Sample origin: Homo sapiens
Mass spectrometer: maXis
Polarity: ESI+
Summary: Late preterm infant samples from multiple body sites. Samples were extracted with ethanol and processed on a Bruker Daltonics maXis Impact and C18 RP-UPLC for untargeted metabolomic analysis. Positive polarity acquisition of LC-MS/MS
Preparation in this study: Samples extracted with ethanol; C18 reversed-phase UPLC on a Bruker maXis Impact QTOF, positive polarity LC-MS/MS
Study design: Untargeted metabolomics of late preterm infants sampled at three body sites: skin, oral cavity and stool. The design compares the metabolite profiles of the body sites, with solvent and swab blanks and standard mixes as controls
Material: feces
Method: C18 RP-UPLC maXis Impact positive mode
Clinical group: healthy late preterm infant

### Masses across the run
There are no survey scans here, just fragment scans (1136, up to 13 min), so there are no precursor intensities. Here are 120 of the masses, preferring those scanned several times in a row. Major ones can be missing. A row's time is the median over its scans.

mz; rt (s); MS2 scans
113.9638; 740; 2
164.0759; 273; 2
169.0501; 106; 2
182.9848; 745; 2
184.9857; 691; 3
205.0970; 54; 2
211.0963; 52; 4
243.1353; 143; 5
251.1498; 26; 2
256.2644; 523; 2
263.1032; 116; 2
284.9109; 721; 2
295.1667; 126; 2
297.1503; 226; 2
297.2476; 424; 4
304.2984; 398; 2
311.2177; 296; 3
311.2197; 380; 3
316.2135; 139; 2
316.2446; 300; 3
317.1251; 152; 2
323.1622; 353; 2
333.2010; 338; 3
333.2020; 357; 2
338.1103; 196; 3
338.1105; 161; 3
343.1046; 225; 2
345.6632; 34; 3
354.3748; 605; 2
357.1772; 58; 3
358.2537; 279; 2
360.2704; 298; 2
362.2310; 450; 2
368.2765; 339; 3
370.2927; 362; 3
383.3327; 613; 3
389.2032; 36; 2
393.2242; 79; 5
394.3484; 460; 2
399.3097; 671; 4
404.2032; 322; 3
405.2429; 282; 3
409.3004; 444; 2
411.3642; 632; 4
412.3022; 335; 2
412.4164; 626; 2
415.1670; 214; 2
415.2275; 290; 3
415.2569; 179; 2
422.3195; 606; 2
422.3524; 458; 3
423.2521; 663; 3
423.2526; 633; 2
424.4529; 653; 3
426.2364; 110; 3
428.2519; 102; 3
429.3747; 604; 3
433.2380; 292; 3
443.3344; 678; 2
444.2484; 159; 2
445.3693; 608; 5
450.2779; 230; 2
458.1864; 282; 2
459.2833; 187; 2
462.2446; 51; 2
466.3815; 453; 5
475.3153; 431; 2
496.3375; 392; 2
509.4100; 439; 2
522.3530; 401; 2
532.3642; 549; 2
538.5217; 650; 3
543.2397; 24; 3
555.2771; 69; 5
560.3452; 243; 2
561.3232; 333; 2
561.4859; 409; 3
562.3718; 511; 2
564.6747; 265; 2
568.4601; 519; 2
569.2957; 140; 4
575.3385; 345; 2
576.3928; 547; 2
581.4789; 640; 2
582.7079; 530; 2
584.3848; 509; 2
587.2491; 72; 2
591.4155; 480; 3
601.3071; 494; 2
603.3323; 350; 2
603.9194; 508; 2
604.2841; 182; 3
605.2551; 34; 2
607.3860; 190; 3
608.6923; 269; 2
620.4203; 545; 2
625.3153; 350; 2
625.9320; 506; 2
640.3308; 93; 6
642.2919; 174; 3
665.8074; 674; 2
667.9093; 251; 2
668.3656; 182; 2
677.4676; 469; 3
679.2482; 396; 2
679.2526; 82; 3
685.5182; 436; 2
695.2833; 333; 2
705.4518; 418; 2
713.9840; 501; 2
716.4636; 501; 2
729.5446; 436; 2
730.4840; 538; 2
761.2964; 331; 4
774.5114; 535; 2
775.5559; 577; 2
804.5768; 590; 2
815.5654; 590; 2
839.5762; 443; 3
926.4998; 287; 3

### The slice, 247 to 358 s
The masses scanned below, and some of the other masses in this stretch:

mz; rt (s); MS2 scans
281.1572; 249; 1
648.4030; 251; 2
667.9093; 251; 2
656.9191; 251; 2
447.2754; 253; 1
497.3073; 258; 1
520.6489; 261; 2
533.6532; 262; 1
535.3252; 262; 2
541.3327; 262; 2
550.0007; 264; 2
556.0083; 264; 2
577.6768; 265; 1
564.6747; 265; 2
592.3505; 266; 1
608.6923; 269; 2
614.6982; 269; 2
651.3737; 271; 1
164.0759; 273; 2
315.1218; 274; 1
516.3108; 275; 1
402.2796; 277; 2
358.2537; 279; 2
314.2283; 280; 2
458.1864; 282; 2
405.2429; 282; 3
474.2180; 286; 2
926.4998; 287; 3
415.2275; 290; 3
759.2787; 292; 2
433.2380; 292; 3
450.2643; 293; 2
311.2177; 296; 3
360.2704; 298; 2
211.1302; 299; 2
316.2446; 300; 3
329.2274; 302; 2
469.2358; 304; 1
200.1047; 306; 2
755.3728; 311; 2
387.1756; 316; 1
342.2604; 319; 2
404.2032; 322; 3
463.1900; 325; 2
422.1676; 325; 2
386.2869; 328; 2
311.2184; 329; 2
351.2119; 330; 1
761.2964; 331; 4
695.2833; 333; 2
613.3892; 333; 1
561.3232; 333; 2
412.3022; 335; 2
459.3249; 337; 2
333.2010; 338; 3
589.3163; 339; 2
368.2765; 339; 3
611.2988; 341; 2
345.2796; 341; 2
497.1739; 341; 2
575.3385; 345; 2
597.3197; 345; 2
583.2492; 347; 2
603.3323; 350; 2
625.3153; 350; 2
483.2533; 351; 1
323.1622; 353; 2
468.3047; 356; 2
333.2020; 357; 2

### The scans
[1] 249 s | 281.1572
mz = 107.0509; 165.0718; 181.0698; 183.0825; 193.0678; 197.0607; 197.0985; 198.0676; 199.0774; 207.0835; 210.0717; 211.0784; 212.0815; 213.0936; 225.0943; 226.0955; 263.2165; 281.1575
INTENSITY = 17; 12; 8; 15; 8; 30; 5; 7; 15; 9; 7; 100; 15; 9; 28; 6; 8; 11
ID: Likely formula C19H20O2 ([M+H]+, ion C19H21O2+).
Ranked candidates for C19H20O2 [M+H]+:
- Oc1ccc2cc1-c1cc(ccc1O)CCCC=CCC2 (in silico): 0.07
- Oc1ccc2cc1Oc1ccc(cc1)CCCC=CCC2: 0.04
- other: 0.89
Peaks:
- 107.0509 = C7H7O+
- 165.0718 = C13H9+
- 183.0825 = C13H11O+ (loss of C6H10O)
- 197.0607 = C13H9O2+ (loss of C6H12)
- 197.0985 = C14H13O+ (loss of C5H8O)
- 199.0774 = C13H11O2+ (loss of C6H10)
- 211.0784 = C14H11O2+ (loss of C5H10)
- 213.0936 = C14H13O2+ (loss of C5H8)
- 225.0943 = C15H13O2+ (loss of C4H8)
- 281.1575 = C19H21O2+ (precursor)

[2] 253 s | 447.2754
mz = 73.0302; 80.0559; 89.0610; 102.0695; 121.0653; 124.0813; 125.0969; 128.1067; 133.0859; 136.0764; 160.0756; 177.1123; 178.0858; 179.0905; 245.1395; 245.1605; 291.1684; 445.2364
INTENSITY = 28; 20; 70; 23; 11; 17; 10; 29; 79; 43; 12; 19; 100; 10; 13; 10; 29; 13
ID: Best ion formula, uncertain: C26H39O6+. Another ion of the same compound would help confirm this.
Peaks:
- 73.0302 = C3H5O2+
- 121.0653 = C8H9O+
- 125.0969 = C8H13O+
- 245.1395 = C12H21O5+

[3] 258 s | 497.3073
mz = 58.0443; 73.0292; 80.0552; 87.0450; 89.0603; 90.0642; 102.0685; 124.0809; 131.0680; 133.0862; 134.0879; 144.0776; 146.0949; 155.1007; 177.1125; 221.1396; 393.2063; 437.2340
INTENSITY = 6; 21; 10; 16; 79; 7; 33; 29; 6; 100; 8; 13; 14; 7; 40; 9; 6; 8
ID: Best ion formula, uncertain: C27H45O8+. This scan alone may not settle the call.
Peaks:
- 73.0292 = C3H5O2+
- 87.0450 = C4H7O2+

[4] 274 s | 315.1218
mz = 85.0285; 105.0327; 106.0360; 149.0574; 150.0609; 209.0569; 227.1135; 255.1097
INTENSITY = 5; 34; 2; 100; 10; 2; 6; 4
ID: Best ion formula, uncertain: C18H19O5+. This scan alone may not settle the call. Some main peaks are unassigned, so the spectrum may be mixed.

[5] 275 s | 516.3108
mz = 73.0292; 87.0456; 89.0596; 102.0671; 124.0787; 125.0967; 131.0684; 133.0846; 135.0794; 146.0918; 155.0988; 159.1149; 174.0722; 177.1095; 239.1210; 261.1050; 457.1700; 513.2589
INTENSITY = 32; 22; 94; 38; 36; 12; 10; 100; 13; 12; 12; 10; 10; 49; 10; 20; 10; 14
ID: Best ion formula, uncertain: C26H47NO7P+. This scan alone may not settle the call.
Peaks:
- 73.0292 = C3H5O2+
- 87.0456 = C4H7O2+
- 125.0967 = C8H13O+
- 135.0794 = C9H11O+

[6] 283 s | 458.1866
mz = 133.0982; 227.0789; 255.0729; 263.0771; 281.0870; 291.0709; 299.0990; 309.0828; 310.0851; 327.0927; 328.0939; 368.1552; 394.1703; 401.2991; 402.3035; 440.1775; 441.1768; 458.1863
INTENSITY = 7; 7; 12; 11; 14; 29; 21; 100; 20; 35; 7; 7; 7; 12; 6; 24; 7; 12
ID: Best ion formula, uncertain: C24H28NO8+.
Ranked candidates for C24H27NO8 [M+H]+:
- medermycin, CC1OC2CC(=O)OC2C2=C1C(=O)c1c(ccc(C3CC(N(C)C)C(O)C(C)O3)c1O)C2=O: 0.19
- other: 0.81
Peaks:
- 263.0771 = C10H15O8+
- 394.1703 = C23H24NO5+ (loss of CH2O2 + H2O)
- 458.1863 = C24H28NO8+ (precursor)

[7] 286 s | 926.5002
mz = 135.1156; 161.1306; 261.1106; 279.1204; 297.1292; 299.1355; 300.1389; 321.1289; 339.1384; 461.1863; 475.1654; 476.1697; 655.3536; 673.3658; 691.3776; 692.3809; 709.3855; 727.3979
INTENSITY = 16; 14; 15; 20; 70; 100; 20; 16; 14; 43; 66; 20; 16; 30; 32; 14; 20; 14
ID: Tentatively Nystatin, CC1C=CC=CCCC=CC=CC=CC=CC(OC2OC(C)C(O)C(N)C2O)CC2OC(O)(CC(O)C(O)CCC(O)CC(O)CC(O)CC(=O)OC(C)C(C)C1O)CC(O)C2C(=O)O (C47H75NO17, [M+H]+).
Ranked candidates for C47H75NO17 [M+H]+:
- Nystatin, CC1C=CC=CCCC=CC=CC=CC=CC(OC2OC(C)C(O)C(N)C2O)CC2OC(O)(CC(O)C(O)CCC(O)CC(O)CC(O)CC(=O)OC(C)C(C)C1O)CC(O)C2C(=O)O: 0.58
- other: 0.42
Peaks:
- 135.1156 = C10H15+
- 261.1106 = C15H17O4+
- 297.1292 = C22H17O+
- 299.1355 = C11H23O9+
- 321.1289 = C24H17O+
- 339.1384 = C24H19O2+
- 655.3536 = C30H55O15+
- 709.3855 = C37H57O13+
- 727.3979 = C37H59O14+

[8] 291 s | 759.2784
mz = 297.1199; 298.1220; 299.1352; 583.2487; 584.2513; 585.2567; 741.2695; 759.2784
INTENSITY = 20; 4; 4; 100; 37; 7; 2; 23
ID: Likely formula C39H42N4O12 ([M+H]+, ion C39H43N4O12+).

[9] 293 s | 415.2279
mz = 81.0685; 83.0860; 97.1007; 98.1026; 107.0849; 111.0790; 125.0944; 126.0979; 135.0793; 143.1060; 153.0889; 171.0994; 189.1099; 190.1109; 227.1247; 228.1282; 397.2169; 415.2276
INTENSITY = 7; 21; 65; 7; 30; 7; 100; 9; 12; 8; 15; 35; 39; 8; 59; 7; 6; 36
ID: Ion formula C21H35O8+; adduct and structure open. Some main peaks are unassigned, so the spectrum may be mixed.

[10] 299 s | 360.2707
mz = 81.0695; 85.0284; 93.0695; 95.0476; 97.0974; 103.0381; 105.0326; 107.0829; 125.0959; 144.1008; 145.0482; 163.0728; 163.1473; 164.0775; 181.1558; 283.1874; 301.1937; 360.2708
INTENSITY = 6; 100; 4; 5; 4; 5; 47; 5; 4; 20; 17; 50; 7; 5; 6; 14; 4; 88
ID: Likely formula C19H37NO5 ([M+H]+, ion C19H38NO5+).
Peaks:
- 81.0695 = C6H9+
- 85.0284 = C4H5O2+
- 95.0476 = C6H7O+
- 103.0381 = C4H7O3+
- 105.0326 = C7H5O+
- 144.1008 = C7H14NO2+
- 145.0482 = C6H9O4+
- 163.1473 = C12H19+

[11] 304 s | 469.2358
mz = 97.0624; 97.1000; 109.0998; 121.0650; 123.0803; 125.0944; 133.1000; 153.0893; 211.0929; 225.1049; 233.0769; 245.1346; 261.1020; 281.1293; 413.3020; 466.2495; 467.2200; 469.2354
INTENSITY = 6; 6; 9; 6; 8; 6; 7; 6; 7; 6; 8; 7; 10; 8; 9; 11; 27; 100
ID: Best ion formula, uncertain: C26H38KO5+. Another ion of the same compound would help confirm this.
Peaks:
- 97.1000 = C7H13+
- 109.0998 = C8H13+
- 121.0650 = C8H9O+
- 123.0803 = C8H11O+
- 133.1000 = C10H13+
- 225.1049 = C14H18K+
- 233.0769 = C8H18KO5+
- 245.1346 = C19H17+
- 261.1020 = C17H18K+
- 281.1293 = C17H22KO+
- 469.2354 = C26H38KO5+ (precursor)

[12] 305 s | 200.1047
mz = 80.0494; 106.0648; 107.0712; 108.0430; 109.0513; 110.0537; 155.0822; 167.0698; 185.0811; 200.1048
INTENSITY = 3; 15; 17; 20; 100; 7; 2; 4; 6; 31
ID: [M+H]+ of C13H13NO; a weak lead is 3-(4-methylanilino)phenol, Cc1ccc(Nc2cccc(O)c2)cc1 or something close to it. Class: Benzene and substituted derivatives.
Peaks:
- 106.0648 = C7H8N+ (loss of C6H6O)
- 108.0430 = C6H6NO+ (loss of C7H8)

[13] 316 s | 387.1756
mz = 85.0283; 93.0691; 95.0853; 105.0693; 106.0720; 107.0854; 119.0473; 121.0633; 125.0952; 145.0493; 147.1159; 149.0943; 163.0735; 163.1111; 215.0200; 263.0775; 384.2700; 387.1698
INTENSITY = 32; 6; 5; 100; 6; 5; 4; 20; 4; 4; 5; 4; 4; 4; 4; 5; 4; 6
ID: Likely formula C21H26N2O3S ([M+H]+, ion C21H27N2O3S+). This scan alone may not settle the call.
Peaks:
- 85.0283 = C4H5O2+
- 93.0691 = C7H9+
- 95.0853 = C7H11+
- 105.0693 = C8H9+
- 107.0854 = C8H11+
- 119.0473 = C3H7N2O3+
- 121.0633 = C8H9O+
- 125.0952 = C8H13O+
- 147.1159 = C11H15+
- 163.1111 = C11H15O+

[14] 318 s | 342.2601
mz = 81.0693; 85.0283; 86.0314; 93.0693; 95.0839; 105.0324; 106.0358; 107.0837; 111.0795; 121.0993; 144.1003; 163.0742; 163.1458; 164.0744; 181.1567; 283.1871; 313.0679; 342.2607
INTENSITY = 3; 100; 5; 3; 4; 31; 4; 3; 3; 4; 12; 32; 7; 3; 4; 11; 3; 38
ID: Best ion formula, uncertain: C19H36NO4+. Class: Fatty Acyls.
Peaks:
- 85.0283 = C4H5O2+
- 95.0839 = C7H11+
- 105.0324 = C7H5O+
- 163.0742 = C10H11O2+
- 342.2607 = C19H36NO4+ (precursor)

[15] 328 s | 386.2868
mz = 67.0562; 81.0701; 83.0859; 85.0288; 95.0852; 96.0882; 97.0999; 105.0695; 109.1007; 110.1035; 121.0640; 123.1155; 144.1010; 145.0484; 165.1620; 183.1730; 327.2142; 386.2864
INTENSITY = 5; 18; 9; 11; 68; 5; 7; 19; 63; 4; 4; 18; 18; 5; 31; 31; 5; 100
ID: Likely formula C21H39NO5 ([M+H]+, ion C21H40NO5+).
Peaks:
- 67.0562 = C5H7+
- 81.0701 = C6H9+
- 83.0859 = C6H11+
- 85.0288 = C4H5O2+
- 95.0852 = C7H11+
- 97.0999 = C7H13+
- 105.0695 = C8H9+
- 109.1007 = C8H13+
- 121.0640 = C8H9O+
- 123.1155 = C9H15+
- 144.1010 = C7H14NO2+
- 145.0484 = C6H9O4+
- 183.1730 = C12H23O+
- 327.2142 = C18H31O5+ (loss of C3H9N)

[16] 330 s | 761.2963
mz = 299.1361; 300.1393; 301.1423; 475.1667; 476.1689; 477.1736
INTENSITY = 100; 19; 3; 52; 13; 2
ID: [M+H]+ of C39H44N4O12; a weak lead is Bilirubin glucuronide, C=CC1=C(C)C(=Cc2[nH]c(Cc3[nH]c(C=C4NC(=O)C(C)=C4C=C)c(C)c3CCC(=O)O)c(CCC(=O)OC3OC(C(=O)O)C(O)C(O)C3O)c2C)NC1=O or something close to it. Class: Tetrapyrroles and derivatives.
Ranked candidates for C39H44N4O12 [M+H]+:
- Bilirubin glucuronide, C=CC1=C(C)C(=Cc2[nH]c(Cc3[nH]c(C=C4NC(=O)C(C)=C4C=C)c(C)c3CCC(=O)O)c(CCC(=O)OC3OC(C(=O)O)C(O)C(O)C3O)c2C)NC1=O: 0.23
- mono(glucosyluronic acid)bilirubin, C=CC1=C(C)C(=Cc2[nH]c(Cc3[nH]c(C=C4NC(=O)C(C)=C4C=C)c(C)c3CCC(=O)OC3OC(C(=O)O)C(O)C(O)C3O)c(CCC(=O)O)c2C)NC1=O: 0.21
- C=CC1=C(C)C(=Cc2[nH]c(Cc3[nH]c(C=C4NC(=O)C(C)=C4C=C)c(C)c3CCC(=O)O)c(CCC(=O)OC3C(O)C(O)OC(C(=O)O)C3O)c2C)NC1=O: 0.03
- C=CC1=C(C)C(=Cc2[nH]c(Cc3[nH]c(C=C4NC(=O)C(C)=C4C=C)c(C)c3CCC(=O)O)c(CCC(=O)OC3C(O)OC(C(=O)O)C(O)C3O)c2C)NC1=O: 0.03
- other: 0.50

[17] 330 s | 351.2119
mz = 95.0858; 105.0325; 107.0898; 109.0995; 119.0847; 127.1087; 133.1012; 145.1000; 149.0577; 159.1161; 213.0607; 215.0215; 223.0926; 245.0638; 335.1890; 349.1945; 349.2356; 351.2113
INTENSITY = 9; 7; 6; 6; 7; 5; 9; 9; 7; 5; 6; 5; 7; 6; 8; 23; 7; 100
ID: Best ion formula, uncertain: C18H32NaO5+. This scan alone may not settle the call.

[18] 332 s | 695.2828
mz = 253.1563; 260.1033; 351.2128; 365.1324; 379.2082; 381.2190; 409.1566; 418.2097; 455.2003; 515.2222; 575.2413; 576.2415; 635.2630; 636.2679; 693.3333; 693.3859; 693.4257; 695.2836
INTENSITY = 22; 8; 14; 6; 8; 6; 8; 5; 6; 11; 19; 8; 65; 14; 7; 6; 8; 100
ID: Best ion formula, uncertain: C32H48NaO15+.
Peaks:
- 409.1566 = C13H29O14+
- 455.2003 = C24H32NaO7+
- 515.2222 = C26H36NaO9+
- 635.2630 = C30H44NaO13+ (loss of C2H4O2)
- 695.2836 = C32H48NaO15+ (precursor)

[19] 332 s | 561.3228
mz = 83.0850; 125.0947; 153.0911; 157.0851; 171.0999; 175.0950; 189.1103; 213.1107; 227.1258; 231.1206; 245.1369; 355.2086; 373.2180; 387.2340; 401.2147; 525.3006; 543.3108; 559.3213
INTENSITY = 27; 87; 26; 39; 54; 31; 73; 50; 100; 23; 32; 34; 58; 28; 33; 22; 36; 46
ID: Best ion formula, uncertain: C28H49O11+. This scan alone may not settle the call.
Peaks:
- 83.0850 = C6H11+
- 125.0947 = C8H13O+
- 153.0911 = C9H13O2+
- 157.0851 = C8H13O3+
- 175.0950 = C8H15O4+
- 213.1107 = C11H17O4+
- 227.1258 = C12H19O4+
- 231.1206 = C11H19O5+
- 245.1369 = C12H21O5+
- 355.2086 = C19H31O6+
- 401.2147 = C20H33O8+

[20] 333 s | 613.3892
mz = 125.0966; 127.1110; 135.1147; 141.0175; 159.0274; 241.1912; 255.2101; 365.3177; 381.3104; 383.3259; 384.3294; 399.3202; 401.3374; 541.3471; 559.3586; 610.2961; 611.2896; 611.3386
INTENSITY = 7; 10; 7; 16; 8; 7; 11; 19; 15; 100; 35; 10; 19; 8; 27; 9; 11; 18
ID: Best ion formula, uncertain: C33H57O10+. Some main peaks are unassigned, so the spectrum may be mixed.

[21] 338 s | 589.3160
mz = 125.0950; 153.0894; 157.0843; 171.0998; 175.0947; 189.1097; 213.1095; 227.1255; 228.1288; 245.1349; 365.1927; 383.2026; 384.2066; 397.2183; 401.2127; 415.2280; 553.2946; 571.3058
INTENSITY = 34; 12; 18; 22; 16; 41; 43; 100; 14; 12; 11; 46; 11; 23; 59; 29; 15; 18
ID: Ion formula C29H49O12+; adduct and structure open. Some main peaks are unassigned, so the spectrum may be mixed.

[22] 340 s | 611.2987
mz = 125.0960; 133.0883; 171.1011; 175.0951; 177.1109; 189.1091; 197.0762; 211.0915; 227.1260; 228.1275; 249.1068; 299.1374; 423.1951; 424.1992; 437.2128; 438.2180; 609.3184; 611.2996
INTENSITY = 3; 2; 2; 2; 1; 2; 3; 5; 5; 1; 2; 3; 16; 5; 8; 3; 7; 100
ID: Best ion formula, uncertain: C29H48NaO12+.
Peaks:
- 125.0960 = C8H13O+
- 175.0951 = C8H15O4+
- 177.1109 = C8H17O4+
- 299.1374 = C11H23O9+
- 423.1951 = C20H32NaO8+
- 437.2128 = C21H34NaO8+
- 611.2996 = C29H48NaO12+ (precursor)

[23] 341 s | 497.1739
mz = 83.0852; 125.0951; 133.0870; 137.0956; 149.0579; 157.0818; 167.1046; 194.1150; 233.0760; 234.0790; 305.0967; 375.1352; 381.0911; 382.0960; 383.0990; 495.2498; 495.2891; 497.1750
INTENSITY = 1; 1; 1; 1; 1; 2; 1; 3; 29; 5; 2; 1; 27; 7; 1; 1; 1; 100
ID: Likely formula C25H30O9 ([M+Na]+, ion C25H30NaO9+).

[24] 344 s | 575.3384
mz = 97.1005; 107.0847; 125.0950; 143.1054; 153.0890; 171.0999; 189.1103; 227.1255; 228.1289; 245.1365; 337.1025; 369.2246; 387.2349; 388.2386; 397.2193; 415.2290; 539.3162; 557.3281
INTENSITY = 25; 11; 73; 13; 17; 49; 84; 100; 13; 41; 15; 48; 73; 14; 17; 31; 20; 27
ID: Best ion formula, uncertain: C29H51O11+. This scan alone may not settle the call.
Peaks:
- 97.1005 = C7H13+
- 107.0847 = C8H11+
- 125.0950 = C8H13O+
- 143.1054 = C8H15O2+
- 189.1103 = C9H17O4+
- 245.1365 = C12H21O5+
- 369.2246 = C20H33O6+
- 387.2349 = C20H35O7+
- 397.2193 = C21H33O7+
- 415.2290 = C21H35O8+
- 557.3281 = C29H49O10+ (loss of H2O)

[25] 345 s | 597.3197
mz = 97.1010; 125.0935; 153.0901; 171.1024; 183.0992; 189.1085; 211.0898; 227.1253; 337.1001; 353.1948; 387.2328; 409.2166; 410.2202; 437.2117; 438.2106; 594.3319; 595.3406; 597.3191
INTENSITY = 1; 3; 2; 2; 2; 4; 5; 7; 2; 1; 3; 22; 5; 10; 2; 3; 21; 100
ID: Best ion formula, uncertain: C29H50NaO11+.
Peaks:
- 97.1010 = C7H13+
- 125.0935 = C6H14NaO+
- 171.1024 = C9H15O3+
- 183.0992 = C8H16NaO3+
- 227.1253 = C10H20NaO4+
- 387.2328 = C18H36NaO7+
- 409.2166 = C20H34NaO7+
- 437.2117 = C21H34NaO8+
- 597.3191 = C29H50NaO11+ (precursor)

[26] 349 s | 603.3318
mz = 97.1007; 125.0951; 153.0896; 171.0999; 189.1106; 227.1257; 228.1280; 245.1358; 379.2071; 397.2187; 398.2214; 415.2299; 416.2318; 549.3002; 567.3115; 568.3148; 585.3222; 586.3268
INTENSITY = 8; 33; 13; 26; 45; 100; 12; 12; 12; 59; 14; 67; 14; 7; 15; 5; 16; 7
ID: Best ion formula, uncertain: C30H49O12+. What was isolated is the M+2 isotope of that ion.

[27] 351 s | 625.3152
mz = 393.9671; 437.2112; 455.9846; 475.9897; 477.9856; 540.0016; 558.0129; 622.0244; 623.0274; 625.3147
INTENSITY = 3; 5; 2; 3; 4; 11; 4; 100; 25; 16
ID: Best ion formula, uncertain: C30H50NaO12+. This scan alone may not settle the call. Some main peaks are unassigned, so the spectrum may be mixed.

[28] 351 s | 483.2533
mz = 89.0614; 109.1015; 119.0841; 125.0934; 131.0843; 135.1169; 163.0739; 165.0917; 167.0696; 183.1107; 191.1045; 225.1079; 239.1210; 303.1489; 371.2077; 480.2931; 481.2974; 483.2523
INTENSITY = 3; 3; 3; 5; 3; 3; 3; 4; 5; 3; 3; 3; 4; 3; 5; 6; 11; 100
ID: Best ion formula, uncertain: C23H40NaO9+. This scan alone may not settle the call.
Peaks:
- 89.0614 = C4H9O2+
- 109.1015 = C8H13+
- 125.0934 = C6H14NaO+
- 135.1169 = C10H15+
- 165.0917 = C10H13O2+
- 191.1045 = C10H16NaO2+
- 225.1079 = C10H18NaO4+
- 483.2523 = C23H40NaO9+ (precursor)

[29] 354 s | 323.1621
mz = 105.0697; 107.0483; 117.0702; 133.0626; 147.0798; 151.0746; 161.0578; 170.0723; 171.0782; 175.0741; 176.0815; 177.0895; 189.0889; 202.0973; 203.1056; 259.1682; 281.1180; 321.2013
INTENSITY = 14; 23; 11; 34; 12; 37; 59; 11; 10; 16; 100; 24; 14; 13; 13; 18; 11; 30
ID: Best ion formula, uncertain: C21H23O3+. This scan alone may not settle the call.

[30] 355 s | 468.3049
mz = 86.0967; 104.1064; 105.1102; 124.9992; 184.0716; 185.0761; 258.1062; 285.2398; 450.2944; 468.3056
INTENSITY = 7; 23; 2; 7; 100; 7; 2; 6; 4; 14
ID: Best ion formula, uncertain: C22H47NO7P+. This scan alone may not settle the call.
Peaks:
- 86.0967 = C5H12N+
- 104.1064 = C5H14NO+
- 124.9992 = C2H6O4P+
- 184.0716 = C5H15NO4P+
- 285.2398 = C17H33O3+
- 468.3056 = C22H47NO7P+ (precursor)

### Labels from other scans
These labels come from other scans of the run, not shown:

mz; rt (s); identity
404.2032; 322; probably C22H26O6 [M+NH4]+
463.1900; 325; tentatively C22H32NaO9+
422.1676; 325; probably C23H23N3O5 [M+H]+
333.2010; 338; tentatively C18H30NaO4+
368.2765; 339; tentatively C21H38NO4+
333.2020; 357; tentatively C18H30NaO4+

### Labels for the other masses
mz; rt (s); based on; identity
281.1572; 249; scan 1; probably C19H20O2 [M+H]+
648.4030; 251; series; likely a PEG-type polymer or detergent, one of a series with steps of C2H4O
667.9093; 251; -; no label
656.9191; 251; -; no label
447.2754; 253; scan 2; tentatively C26H39O6+, in a PEG-type series, so probably a contaminant
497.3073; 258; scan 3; tentatively C27H45O8+, in a PEG-type series, so probably a contaminant
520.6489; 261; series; likely a PEG-type polymer or detergent, one of a series with steps of C2H4O
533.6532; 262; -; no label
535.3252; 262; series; likely a PEG-type polymer or detergent, one of a series with steps of C2H4O
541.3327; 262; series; likely a PEG-type polymer or detergent, one of a series with steps of C2H4O
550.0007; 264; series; likely a PEG-type polymer or detergent, one of a series with steps of C2H4O
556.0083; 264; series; likely a PEG-type polymer or detergent, one of a series with steps of C2H4O
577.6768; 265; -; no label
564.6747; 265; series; likely a PEG-type polymer or detergent, one of a series with steps of C2H4O
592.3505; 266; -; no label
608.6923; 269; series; likely a PEG-type polymer or detergent, one of a series with steps of C2H4O
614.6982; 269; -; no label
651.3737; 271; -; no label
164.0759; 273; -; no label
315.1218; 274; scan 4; tentatively C18H19O5+ (the spectrum may be mixed)
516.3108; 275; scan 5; tentatively C26H47NO7P+
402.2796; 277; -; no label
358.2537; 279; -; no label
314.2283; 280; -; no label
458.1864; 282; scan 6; tentatively C24H28NO8+
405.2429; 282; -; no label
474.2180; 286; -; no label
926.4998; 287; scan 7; tentatively Nystatin, C47H75NO17 [M+H]+
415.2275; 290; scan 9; probably C21H35O8+ (the spectrum may be mixed)
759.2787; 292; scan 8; probably C39H42N4O12 [M+H]+
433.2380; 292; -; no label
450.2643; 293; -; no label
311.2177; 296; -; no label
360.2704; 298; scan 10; probably C19H37NO5 [M+H]+
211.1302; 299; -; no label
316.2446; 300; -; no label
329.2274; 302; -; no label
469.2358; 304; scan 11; tentatively C26H38KO5+
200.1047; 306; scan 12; tentatively 3-(4-methylanilino)phenol or an isomer, C13H13NO [M+H]+
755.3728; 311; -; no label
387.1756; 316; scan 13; probably C21H26N2O3S [M+H]+
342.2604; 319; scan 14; tentatively C19H36NO4+
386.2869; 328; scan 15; probably C21H39NO5 [M+H]+
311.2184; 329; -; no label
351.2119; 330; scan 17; tentatively C18H32NaO5+
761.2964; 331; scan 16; tentatively Bilirubin glucuronide or an isomer, C39H44N4O12 [M+H]+
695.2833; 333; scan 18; tentatively C32H48NaO15+
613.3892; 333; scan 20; tentatively C33H57O10+ (the spectrum may be mixed)
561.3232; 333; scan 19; tentatively C28H49O11+
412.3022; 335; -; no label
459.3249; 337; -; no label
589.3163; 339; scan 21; probably C29H49O12+ (the spectrum may be mixed)
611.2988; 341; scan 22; tentatively C29H48NaO12+
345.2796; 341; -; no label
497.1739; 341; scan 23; probably C25H30O9 [M+Na]+
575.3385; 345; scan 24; tentatively C29H51O11+
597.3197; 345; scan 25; tentatively C29H50NaO11+
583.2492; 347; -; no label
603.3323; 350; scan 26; perhaps an isotope peak of C30H49O12+
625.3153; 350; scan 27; tentatively C30H50NaO12+ (the spectrum may be mixed)
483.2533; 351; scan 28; tentatively C23H40NaO9+
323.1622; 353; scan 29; tentatively C21H23O3+
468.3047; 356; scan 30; tentatively C22H47NO7P+